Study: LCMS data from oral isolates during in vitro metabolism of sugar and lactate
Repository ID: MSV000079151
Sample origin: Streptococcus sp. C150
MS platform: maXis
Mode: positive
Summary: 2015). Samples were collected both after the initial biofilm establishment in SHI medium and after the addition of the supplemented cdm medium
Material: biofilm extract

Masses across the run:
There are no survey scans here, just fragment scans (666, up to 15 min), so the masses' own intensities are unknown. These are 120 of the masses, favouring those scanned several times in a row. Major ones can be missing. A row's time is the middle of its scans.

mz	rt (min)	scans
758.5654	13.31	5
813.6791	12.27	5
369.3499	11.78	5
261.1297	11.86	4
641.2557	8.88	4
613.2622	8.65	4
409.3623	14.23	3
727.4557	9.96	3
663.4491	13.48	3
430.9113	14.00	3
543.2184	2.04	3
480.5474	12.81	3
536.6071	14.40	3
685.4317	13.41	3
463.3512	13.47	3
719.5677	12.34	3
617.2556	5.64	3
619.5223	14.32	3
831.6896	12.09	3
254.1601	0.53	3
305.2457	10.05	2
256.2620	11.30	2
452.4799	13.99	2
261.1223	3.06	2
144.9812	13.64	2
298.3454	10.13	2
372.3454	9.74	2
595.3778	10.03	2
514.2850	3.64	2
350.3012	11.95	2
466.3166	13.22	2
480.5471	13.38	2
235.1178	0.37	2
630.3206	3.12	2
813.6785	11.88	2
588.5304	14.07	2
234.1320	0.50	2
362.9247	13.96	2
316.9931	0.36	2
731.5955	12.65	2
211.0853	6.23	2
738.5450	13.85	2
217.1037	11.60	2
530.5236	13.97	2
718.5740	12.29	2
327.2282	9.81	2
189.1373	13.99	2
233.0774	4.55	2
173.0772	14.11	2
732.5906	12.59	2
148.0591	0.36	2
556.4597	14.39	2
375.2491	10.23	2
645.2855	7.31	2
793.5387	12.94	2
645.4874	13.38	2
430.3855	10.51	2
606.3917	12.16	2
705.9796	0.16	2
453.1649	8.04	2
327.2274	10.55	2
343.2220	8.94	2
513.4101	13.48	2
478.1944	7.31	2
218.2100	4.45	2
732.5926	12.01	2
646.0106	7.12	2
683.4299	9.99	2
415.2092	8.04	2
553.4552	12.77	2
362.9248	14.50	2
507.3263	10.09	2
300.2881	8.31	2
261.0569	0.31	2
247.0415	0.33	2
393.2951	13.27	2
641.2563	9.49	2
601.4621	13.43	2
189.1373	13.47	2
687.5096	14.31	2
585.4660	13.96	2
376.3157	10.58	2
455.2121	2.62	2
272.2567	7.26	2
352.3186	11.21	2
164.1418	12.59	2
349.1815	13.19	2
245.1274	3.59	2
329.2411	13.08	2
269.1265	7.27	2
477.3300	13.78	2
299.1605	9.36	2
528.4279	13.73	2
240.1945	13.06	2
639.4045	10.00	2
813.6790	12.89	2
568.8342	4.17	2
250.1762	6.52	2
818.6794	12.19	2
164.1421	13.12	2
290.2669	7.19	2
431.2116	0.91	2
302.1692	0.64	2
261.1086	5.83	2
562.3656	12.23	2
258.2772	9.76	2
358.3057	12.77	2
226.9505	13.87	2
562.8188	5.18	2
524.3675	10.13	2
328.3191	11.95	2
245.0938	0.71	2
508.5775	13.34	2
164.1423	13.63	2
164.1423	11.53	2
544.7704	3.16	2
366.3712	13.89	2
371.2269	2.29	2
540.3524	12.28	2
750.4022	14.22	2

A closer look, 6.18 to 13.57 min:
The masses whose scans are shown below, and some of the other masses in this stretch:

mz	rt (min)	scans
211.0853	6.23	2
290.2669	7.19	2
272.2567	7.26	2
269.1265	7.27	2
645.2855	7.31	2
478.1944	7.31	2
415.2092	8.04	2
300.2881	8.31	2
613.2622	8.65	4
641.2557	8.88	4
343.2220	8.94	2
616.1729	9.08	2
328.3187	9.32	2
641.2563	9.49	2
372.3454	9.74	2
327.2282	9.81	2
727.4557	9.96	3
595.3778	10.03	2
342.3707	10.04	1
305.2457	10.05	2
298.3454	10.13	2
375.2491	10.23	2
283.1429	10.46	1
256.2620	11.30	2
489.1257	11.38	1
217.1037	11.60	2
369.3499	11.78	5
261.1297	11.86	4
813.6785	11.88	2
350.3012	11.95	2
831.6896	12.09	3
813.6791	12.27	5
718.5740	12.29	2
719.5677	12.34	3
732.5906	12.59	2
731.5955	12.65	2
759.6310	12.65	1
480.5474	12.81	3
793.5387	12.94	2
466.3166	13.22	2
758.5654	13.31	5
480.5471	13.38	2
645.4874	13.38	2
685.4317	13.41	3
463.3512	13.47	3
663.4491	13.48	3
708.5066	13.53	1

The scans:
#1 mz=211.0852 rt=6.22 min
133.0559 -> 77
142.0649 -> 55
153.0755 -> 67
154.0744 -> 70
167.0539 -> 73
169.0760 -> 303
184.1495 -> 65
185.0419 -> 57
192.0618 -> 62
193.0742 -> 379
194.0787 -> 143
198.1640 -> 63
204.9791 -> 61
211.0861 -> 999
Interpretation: Ion formula C13H11N2O+; adduct and structure open. A better scan would help confirm this.

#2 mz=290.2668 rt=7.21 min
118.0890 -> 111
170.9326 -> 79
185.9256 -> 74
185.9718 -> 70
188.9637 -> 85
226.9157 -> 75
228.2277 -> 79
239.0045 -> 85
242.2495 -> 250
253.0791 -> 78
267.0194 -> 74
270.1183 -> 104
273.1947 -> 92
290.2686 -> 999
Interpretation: Tentative composition C16H36NO3+. A better scan would help confirm this.

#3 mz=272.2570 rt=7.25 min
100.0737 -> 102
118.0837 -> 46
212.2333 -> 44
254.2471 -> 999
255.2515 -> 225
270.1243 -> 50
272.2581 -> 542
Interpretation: Likely formula C16H33NO2 ([M+H]+, ion C16H34NO2+). A better scan would help confirm this.
Peaks:
- 272.2581 C16H34NO2+ (precursor)
- 254.2471 C16H32NO+
- 100.0737 C5H10NO+

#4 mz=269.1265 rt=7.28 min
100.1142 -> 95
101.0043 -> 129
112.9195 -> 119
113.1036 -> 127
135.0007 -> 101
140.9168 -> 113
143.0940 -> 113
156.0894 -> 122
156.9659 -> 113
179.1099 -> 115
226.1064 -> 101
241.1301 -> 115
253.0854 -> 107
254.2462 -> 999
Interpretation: Losses from the precursor: CO to 241.1301.

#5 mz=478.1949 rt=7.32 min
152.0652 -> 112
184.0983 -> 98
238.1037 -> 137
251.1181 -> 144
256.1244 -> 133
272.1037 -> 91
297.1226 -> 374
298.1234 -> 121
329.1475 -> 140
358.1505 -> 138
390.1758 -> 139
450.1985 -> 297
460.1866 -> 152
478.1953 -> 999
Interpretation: Tentative composition C26H28N3O6+. A better scan would help confirm this.
Peaks:
- 478.1953 C26H28N3O6+ (precursor)
- 460.1866 C26H26N3O5+
- 450.1985 C25H28N3O5+
- 329.1475 C18H21N2O4+
- 297.1226 C17H17N2O3+
- 251.1181 C16H15N2O+
- 238.1037 C7H16N3O6+
- 152.0652 C3H10N3O4+

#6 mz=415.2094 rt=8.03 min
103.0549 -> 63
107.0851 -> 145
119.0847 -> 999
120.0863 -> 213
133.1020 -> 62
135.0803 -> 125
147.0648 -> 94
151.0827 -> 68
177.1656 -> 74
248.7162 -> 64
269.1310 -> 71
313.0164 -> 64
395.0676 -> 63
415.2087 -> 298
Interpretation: Likely formula C24H30O6 ([M+H]+, ion C24H31O6+). A better scan would help confirm this.
Peaks:
- 415.2087 C24H31O6+ (precursor)
- 269.1310 C21H17+
- 147.0648 C6H11O4+
- 135.0803 C9H11O+
- 133.1020 C10H13+
- 119.0847 C9H11+
- 107.0851 C8H11+
- 103.0549 C8H7+

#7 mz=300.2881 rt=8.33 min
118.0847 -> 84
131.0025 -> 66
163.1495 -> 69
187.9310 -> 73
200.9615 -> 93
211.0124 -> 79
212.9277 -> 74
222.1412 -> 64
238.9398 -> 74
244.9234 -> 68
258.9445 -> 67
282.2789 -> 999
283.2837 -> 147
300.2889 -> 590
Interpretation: Tentative composition C18H38NO2+.
Peaks:
- 300.2889 C18H38NO2+ (precursor)
- 282.2789 C18H36NO+
- 163.1495 C12H19+
- 118.0847 C5H12NO2+

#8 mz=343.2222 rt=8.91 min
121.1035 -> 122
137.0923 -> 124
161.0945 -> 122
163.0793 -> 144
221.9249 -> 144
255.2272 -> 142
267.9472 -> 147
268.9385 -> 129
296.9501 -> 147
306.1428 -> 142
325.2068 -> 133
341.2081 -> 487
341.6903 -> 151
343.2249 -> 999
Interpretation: Tentative composition C20H32NaO3+. Another ion of the same compound would help confirm this.

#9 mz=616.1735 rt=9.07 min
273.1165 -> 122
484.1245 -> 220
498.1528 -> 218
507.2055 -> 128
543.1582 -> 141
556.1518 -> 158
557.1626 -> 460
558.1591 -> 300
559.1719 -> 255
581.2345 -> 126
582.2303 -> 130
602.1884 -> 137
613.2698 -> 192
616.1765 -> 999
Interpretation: Losses from the precursor: C2H4O2 to 556.1518, C5H8O4 to 484.1245.

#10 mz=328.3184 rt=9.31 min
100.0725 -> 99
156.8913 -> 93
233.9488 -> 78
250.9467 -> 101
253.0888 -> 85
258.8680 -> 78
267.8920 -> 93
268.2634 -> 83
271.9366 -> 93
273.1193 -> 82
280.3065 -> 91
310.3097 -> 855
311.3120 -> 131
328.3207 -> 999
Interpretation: Likely formula C20H41NO2 ([M+H]+, ion C20H42NO2+). A better scan would help confirm this.
Peaks:
- 328.3207 C20H42NO2+ (precursor)
- 310.3097 C20H40NO+
- 268.2634 C17H34NO+

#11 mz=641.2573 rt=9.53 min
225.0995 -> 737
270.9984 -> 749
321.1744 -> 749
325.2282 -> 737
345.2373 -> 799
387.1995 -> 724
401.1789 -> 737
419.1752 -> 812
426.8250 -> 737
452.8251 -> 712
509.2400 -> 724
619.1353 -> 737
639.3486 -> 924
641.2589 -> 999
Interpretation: Tentative composition C33H38N4NaO8+.
Possible structures for C33H38N4O8 [M+Na]+ (probability):
- APC, CCc1c2c(nc3ccc(OC(=O)N4CCC(NCCCCC(=O)O)CC4)cc13)-c1cc3c(c(=O)n1C2)COC(=O)C3(O)CC, p=48%
- not listed, p=52%

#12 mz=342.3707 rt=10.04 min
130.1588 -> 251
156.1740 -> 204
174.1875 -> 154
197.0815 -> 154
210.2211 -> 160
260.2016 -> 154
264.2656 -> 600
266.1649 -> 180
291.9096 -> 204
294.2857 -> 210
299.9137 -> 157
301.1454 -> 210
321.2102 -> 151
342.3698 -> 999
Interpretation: Fragments with one fitting formula: 156.1740 C10H22N+, 130.1588 C8H20N+.

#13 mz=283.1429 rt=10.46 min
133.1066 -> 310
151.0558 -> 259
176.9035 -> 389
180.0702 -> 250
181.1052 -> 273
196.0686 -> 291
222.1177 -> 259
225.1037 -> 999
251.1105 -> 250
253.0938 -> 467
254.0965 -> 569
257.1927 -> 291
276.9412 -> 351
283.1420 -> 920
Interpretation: Tentative composition C17H19N2O2+. A better scan would help confirm this. Much of the strong signal is not assigned to this ion.

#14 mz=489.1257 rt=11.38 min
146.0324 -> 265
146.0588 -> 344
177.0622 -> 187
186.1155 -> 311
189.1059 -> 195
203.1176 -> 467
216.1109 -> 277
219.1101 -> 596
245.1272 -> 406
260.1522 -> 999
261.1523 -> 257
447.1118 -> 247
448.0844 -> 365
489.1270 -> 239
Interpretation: Tentative composition C21H22ClN6O6+.
Peaks:
- 489.1270 C21H22ClN6O6+ (precursor)
- 447.1118 C19H20ClN6O5+
- 260.1522 C13H18N5O+
- 177.0622 C4H9N4O4+
- 146.0588 C9H8NO+
Possible structures for C21H21ClN6O6 [M+H]+ (probability):
- C=CCN(CC=C)c1cc(NC(C)=O)c(N=Nc2c(Cl)cc([N+](=O)[O-])cc2[N+](=O)[O-])cc1OC, p=21%
- not listed, p=79%

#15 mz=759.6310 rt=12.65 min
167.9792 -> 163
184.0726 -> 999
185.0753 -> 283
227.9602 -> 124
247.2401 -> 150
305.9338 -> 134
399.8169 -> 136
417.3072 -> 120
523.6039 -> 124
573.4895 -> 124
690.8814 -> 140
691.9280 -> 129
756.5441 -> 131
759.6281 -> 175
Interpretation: Tentative composition C43H88N2O6P+. A better scan would help confirm this.

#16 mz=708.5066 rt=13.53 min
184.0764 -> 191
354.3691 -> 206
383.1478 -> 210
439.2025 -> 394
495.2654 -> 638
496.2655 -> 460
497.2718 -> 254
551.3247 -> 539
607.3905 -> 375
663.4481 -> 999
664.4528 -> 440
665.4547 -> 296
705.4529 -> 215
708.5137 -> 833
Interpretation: Losses from the precursor: C2H7N to 663.4481.

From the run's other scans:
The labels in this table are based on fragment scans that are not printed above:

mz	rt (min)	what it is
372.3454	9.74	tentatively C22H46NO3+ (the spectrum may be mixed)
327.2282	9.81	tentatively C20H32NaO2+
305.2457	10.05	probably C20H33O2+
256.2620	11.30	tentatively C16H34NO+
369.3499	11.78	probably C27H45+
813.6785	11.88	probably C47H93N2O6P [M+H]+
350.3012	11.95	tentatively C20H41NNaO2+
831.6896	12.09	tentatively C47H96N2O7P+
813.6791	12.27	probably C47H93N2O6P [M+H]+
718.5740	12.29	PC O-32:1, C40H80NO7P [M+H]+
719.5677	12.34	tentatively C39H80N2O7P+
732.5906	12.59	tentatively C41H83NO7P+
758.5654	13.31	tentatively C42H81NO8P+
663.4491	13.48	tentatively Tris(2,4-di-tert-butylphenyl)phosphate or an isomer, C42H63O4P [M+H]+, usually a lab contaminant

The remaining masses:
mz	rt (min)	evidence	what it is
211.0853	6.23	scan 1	probably C13H11N2O+
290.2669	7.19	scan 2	tentatively C16H36NO3+
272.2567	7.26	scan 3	probably C16H33NO2 [M+H]+
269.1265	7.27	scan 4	no label
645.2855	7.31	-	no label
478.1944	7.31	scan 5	tentatively C26H28N3O6+
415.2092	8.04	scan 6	probably C24H30O6 [M+H]+
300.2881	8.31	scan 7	tentatively C18H38NO2+
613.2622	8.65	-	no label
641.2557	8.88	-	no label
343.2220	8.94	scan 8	tentatively C20H32NaO3+
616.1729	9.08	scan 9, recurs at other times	no label (perhaps background, or a peak's tail)
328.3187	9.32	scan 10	probably C20H41NO2 [M+H]+
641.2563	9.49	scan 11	tentatively C33H38N4NaO8+
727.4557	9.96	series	probably a PEG-type polymer or detergent, in a series with steps of C2H4O
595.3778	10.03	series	probably a PEG-type polymer or detergent, in a series with steps of C2H4O
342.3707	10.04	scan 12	no label
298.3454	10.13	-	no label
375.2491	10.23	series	probably a PEG-type polymer or detergent, in a series with steps of C2H4O
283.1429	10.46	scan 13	tentatively C17H19N2O2+ (the spectrum may be mixed)
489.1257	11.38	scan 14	tentatively C21H22ClN6O6+
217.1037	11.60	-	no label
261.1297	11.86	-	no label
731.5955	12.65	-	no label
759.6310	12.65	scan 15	tentatively C43H88N2O6P+
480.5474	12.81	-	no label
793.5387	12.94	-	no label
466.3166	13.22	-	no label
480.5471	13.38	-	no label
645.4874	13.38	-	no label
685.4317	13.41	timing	probably [M+Na]+ of the molecule that gives 663.4491 (tentatively Tris(2,4-di-tert-butylphenyl)phosphate or an isomer), usually a lab contaminant
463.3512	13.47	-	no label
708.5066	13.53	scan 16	no label

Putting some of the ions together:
- At 13.48 min, 2 masses probably come from one molecule, tentatively Tris(2,4-di-tert-butylphenyl)phosphate or an isomer (C42H63O4P), usually a lab contaminant: 663.4491 [M+H]+ and 685.4317 [M+Na]+.